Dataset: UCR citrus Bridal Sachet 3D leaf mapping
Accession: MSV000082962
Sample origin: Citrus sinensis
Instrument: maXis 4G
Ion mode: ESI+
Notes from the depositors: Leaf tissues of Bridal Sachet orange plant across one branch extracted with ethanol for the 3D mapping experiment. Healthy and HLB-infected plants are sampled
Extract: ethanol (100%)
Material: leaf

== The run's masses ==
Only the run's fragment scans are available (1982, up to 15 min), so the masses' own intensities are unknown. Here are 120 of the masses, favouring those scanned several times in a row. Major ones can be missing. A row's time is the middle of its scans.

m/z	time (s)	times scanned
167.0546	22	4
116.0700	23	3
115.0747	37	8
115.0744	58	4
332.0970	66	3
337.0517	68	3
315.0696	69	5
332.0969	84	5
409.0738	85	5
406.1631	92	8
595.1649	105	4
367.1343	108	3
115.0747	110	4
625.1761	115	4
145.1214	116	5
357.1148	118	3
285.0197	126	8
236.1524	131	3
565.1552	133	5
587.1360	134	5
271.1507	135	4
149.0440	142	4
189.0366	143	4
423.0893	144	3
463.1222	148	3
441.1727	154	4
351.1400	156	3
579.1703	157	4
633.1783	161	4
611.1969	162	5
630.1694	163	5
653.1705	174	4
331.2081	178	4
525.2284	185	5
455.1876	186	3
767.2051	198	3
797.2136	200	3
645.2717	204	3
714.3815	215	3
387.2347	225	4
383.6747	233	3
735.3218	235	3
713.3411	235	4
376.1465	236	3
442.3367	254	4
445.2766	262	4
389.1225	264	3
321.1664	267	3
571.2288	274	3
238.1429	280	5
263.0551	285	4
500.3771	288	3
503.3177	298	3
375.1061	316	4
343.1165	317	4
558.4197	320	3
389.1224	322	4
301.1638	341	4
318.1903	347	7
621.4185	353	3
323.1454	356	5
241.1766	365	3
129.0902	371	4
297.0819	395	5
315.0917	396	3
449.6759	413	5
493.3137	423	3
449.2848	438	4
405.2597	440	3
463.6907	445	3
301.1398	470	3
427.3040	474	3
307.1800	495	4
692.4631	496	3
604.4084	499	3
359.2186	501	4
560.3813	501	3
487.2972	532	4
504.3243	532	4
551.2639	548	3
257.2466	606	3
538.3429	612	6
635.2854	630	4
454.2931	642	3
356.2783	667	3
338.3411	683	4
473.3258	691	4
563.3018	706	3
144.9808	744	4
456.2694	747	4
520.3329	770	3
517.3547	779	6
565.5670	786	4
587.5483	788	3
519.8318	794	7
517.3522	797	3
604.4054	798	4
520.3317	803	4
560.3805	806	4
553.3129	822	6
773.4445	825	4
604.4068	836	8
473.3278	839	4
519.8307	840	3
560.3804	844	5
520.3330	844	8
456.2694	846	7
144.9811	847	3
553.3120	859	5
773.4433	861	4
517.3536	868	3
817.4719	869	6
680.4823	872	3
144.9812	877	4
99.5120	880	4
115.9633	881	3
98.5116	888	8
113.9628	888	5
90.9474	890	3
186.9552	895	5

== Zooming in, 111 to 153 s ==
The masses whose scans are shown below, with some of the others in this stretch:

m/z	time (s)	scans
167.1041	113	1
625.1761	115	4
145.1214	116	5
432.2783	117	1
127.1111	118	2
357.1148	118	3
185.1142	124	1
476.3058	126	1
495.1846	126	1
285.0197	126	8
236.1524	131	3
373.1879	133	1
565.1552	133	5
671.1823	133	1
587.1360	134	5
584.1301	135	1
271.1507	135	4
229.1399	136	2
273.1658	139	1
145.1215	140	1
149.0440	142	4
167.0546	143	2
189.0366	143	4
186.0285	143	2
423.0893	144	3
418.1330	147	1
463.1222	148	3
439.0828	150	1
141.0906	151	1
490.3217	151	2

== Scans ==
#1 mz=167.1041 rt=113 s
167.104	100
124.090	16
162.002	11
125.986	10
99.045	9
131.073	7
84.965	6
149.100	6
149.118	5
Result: Tentative composition C6H11N6+. A better scan would help confirm this.

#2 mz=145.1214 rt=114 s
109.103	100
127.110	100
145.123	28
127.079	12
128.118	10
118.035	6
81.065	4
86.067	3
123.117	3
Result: Composition C8H17O2+; not identified further. A better scan would help confirm this.

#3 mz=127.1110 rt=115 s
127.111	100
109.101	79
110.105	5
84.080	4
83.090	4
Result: Composition C8H15O+; not identified further. A better scan would help confirm this.
Peak assignments:
109.101 = C8H13+ (loss of H2O)
127.111 = C8H15O+ (precursor)

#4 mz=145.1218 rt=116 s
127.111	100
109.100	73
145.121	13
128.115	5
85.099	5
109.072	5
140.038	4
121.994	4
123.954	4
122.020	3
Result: Ion C8H17O2+, likely [M+H]+ of C8H16O2; structure open.
Peak assignments:
109.100 = C8H13+ (loss of 2 H2O)
127.111 = C8H15O+ (loss of H2O)
145.121 = C8H17O2+ (precursor)
Possible structures for C8H16O2 [M+H]+ (probability):
Tetrahydro-2,5-dimethyl-2H-pyranmethanol, CC1CCC(C)(CO)OC1 13%
none of these 87%

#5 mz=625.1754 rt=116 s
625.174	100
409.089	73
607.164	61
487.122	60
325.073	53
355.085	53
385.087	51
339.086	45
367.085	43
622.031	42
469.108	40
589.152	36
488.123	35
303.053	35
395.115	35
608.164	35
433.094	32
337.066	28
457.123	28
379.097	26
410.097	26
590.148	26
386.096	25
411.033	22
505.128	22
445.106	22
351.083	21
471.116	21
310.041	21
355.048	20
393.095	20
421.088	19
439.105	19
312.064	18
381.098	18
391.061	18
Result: Composition C28H33O16+; not identified further.
Peak assignments:
303.053 = C8H15O12+
325.073 = C11H17O11+
339.086 = C19H15O6+
351.083 = C20H15O6+
355.048 = C11H15O13+
355.085 = C12H19O12+
367.085 = C13H19O12+
385.087 = C20H17O8+
391.061 = C18H15O10+
433.094 = C17H21O13+
439.105 = C16H23O14+
457.123 = C27H21O7+
471.116 = C20H23O13+
487.122 = C24H23O11+
505.128 = C24H25O12+
589.152 = C28H29O14+ (loss of 2 H2O)
607.164 = C28H31O15+ (loss of H2O)
625.174 = C28H33O16+ (precursor)

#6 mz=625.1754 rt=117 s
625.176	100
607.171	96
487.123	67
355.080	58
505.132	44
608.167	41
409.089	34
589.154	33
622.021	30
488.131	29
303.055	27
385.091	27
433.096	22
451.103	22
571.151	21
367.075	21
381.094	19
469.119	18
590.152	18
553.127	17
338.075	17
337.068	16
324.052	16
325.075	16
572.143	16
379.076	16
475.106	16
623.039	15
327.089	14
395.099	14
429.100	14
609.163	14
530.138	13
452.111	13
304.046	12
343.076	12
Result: Composition C28H33O16+; not identified further.
Peak assignments:
303.055 = C8H15O12+
325.075 = C11H17O11+
327.089 = C11H19O11+
337.068 = C19H13O6+
355.080 = C19H15O7+
381.094 = C21H17O7+
385.091 = C20H17O8+
429.100 = C18H21O12+
433.096 = C17H21O13+
451.103 = C17H23O14+
469.119 = C17H25O15+
475.106 = C19H23O14+
487.123 = C24H23O11+
505.132 = C24H25O12+
589.154 = C28H29O14+ (loss of 2 H2O)
625.176 = C28H33O16+ (precursor)

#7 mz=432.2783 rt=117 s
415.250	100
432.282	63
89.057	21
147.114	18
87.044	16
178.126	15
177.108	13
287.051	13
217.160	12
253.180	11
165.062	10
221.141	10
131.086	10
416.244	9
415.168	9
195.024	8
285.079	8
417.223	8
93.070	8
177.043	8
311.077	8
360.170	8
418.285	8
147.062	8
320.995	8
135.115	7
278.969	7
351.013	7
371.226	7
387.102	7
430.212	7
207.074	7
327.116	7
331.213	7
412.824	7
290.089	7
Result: Likely Nonaethylene glycol, OCCOCCOCCOCCOCCOCCOCCOCCOCCO (C18H38O10, [M+NH4]+). A better scan would help confirm this.
Peak assignments:
87.044 = C4H7O2+
93.070 = C7H9+
131.086 = C10H11+
135.115 = C10H15+
253.180 = C15H25O3+
331.213 = C17H31O6+
371.226 = C16H35O9+ (*OCCOCCOCCOCCOCCOCCOCCOCCO)
415.250 = C18H39O10+ (loss of NH3)
416.244 = C17H38NO10+ (loss of CH4)
432.282 = C18H42NO10+ (precursor)
Possible structures for C18H38O10 [M+NH4]+ (probability):
Nonaethylene glycol, OCCOCCOCCOCCOCCOCCOCCOCCOCCO 81%
none of these 19%

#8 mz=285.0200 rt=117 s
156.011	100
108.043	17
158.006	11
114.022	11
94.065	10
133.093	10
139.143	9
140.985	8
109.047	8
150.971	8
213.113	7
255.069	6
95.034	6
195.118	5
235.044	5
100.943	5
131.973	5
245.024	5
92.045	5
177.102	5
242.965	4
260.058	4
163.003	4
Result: [M+H]+ of C10H9ClN4O2S; a weak lead is Sulfaclozine, Nc1ccc(S(=O)(=O)Nc2cncc(Cl)n2)cc1 or something close to it. Likely class: Benzene and substituted derivatives.
Peak assignments:
94.065 = C6H8N+
108.043 = C6H6NO+
150.971 = C3H4ClN2OS+
156.011 = C6H6NO2S+

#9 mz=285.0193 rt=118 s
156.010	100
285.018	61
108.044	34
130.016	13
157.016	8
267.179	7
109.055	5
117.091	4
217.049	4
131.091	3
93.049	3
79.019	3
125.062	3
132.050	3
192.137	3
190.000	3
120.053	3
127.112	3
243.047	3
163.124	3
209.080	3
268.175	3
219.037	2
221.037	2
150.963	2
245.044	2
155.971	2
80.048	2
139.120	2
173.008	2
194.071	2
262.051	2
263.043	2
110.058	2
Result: Likely Sulfachloropyridazine, Nc1ccc(S(=O)(=O)Nc2ccc(Cl)nn2)cc1 (C10H9ClN4O2S, [M+H]+). Likely class: Benzene and substituted derivatives.
Peak assignments:
108.044 = C6H6NO+
130.016 = C4H5ClN3+ (*Nc1ccc(Cl)nn1)
156.010 = C6H6NO2S+ (*S(=O)(=O)c1ccc(N)cc1)
285.018 = C10H10ClN4O2S+ (precursor)
Possible structures for C10H9ClN4O2S [M+H]+ (probability):
Sulfachloropyridazine, Nc1ccc(S(=O)(=O)Nc2ccc(Cl)nn2)cc1 77%
Sulfaclozine, Nc1ccc(S(=O)(=O)Nc2cncc(Cl)n2)cc1 5%
none of these 18%

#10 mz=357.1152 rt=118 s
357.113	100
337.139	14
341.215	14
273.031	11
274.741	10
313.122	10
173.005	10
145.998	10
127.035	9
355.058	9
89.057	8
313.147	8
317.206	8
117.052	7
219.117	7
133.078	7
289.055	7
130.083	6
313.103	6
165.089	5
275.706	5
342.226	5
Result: Composition C14H22NaO9+; not identified further. Another ion of the same compound would help confirm this.

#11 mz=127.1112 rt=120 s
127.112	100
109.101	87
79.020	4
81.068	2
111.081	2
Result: Elutes with scan 4, and together they fit one molecule, C8H16O2, as [M+H]+ there and [M+H-H2O]+ here. That would make the ion C8H15O+.
Peak assignments:
109.101 = C8H13+ (loss of H2O)
127.112 = C8H15O+ (precursor)

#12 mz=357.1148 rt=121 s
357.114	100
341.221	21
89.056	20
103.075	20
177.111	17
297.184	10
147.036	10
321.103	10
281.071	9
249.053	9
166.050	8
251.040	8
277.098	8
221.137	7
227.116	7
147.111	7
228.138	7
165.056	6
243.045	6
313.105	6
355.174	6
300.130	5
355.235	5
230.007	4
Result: Composition C14H22NaO9+; not identified further. Another ion of the same compound would help confirm this.

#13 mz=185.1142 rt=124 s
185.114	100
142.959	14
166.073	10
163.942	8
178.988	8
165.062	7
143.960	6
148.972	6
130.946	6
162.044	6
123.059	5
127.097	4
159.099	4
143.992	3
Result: Tentative composition C6H13N6O+. Another ion of the same compound would help confirm this.

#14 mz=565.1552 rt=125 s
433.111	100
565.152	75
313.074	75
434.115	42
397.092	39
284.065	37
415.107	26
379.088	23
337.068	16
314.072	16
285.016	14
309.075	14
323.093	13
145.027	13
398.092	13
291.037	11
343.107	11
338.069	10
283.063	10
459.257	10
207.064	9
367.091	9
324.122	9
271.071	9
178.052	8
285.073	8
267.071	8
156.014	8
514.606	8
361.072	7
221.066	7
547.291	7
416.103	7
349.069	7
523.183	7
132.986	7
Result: Ion C26H29O14+, likely [M+H]+ of C26H28O14; structure open.
Peak assignments:
145.027 = C9H5O2+
207.064 = C11H11O4+
221.066 = C8H13O7+
267.071 = C9H15O9+
283.063 = C9H15O10+
285.073 = C16H13O5+
309.075 = C18H13O5+
313.074 = C10H17O11+
323.093 = C19H15O5+
337.068 = C19H13O6+
379.088 = C14H19O12+
397.092 = C21H17O8+
415.107 = C14H23O14+
433.111 = C21H21O10+
565.152 = C26H29O14+ (precursor)
Possible structures for C26H28O14 [M+H]+ (probability):
Isovitexin 2''-O-arabinoside, O=c1cc(-c2ccc(O)cc2)oc2cc(O)c(C3OC(CO)C(O)C(O)C3OC3OCC(O)C(O)C3O)c(O)c12 10%
O=c1cc(-c2ccc(O)cc2)oc2c(C3OC(CO)C(O)C(O)C3OC3OCC(O)C(O)C3O)c(O)cc(O)c12 6%
O=c1cc(-c2ccc(O)cc2)oc2c(C3OC(CO)C(O)C(O)C3OC3OC(CO)C(O)C3O)c(O)cc(O)c12 4%
none of these 80%

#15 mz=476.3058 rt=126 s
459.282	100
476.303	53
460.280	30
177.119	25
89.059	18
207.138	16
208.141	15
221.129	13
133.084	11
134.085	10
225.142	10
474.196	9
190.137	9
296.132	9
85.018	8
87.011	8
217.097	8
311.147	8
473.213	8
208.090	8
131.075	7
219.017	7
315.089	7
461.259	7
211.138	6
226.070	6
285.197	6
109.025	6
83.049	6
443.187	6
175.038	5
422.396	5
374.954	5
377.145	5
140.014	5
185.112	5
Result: Likely decaethylene glycol, OCCOCCOCCOCCOCCOCCOCCOCCOCCOCCO (C20H42O11, [M+NH4]+). A better scan would help confirm this.
Peak assignments:
83.049 = C5H7O+
89.059 = C4H9O2+ (*CCOCCO)
133.084 = C6H13O3+ (*CCOCCOCCO)
175.038 = C10H7O3+
207.138 = C13H19O2+
226.070 = C10H12NO5+
459.282 = C20H43O11+ (loss of NH3)
476.303 = C20H46NO11+ (precursor)
Possible structures for C20H42O11 [M+NH4]+ (probability):
decaethylene glycol, OCCOCCOCCOCCOCCOCCOCCOCCOCCOCCO 78%
none of these 22%

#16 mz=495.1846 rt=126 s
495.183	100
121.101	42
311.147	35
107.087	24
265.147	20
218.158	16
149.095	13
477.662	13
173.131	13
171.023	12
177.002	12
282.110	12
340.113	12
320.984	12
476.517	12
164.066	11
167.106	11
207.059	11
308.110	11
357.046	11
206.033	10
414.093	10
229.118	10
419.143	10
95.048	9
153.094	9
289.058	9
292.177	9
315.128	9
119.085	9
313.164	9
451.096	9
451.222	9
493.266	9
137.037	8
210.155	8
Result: Tentative composition C24H31O11+. A better scan would help confirm this.
Peak assignments:
95.048 = C6H7O+
107.087 = C8H11+
119.085 = C9H11+
121.101 = C9H13+
149.095 = C10H13O+
167.106 = C10H15O2+
173.131 = C13H17+
177.002 = C5H5O7+
311.147 = C16H23O6+
313.164 = C16H25O6+
315.128 = C11H23O10+
357.046 = C14H13O11+
495.183 = C24H31O11+ (precursor)

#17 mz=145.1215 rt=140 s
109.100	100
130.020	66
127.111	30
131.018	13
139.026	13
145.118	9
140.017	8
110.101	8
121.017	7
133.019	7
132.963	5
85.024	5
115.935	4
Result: Tentative composition C8H17O2+.
Peak assignments:
109.100 = C8H13+ (loss of 2 H2O)
127.111 = C8H15O+ (loss of H2O)

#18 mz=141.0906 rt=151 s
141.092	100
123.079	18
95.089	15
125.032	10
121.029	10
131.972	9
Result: Ion C8H13O2+, likely [M+H]+ of C8H12O2; structure open.

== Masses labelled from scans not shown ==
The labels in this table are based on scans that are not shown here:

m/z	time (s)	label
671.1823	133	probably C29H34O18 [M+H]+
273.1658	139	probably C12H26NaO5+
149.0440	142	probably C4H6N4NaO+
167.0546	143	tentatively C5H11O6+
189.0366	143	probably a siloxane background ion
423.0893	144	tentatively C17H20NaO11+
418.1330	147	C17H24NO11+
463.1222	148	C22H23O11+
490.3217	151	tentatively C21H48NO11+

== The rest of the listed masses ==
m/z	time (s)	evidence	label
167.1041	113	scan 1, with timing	tentatively C6H11N6+, though it may just be [M+Na]+ of the molecule that gives 145.1214 (C8H16O2)
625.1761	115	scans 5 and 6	C28H33O16+
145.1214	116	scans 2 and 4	probably C8H16O2 [M+H]+
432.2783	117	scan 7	likely Nonaethylene glycol, C18H38O10 [M+NH4]+, usually a lab contaminant
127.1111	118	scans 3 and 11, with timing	probably [M+H-H2O]+ of the molecule that gives 145.1214 (C8H16O2)
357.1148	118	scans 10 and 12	probably C14H22NaO9+
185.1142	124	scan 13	tentatively C6H13N6O+
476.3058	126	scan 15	likely decaethylene glycol, C20H42O11 [M+NH4]+, usually a lab contaminant
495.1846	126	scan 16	tentatively C24H31O11+
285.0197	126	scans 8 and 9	likely Sulfachloropyridazine, C10H9ClN4O2S [M+H]+, often an added standard
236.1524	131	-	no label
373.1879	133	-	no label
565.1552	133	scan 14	probably C26H28O14 [M+H]+
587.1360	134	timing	probably [M+Na]+ of the molecule that gives 565.1552 (C26H28O14)
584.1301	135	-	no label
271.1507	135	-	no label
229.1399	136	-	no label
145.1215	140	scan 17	tentatively C8H17O2+
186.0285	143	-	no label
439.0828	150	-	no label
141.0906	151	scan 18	probably C8H12O2 [M+H]+

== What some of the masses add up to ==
- At 116 s, 2 masses probably come from one molecule, C8H16O2: 145.1214 [M+H]+ and 127.1111 [M+H-H2O]+.
- At 133 s, 2 masses probably come from one molecule, C26H28O14: 565.1552 [M+H]+ and 587.1360 [M+Na]+.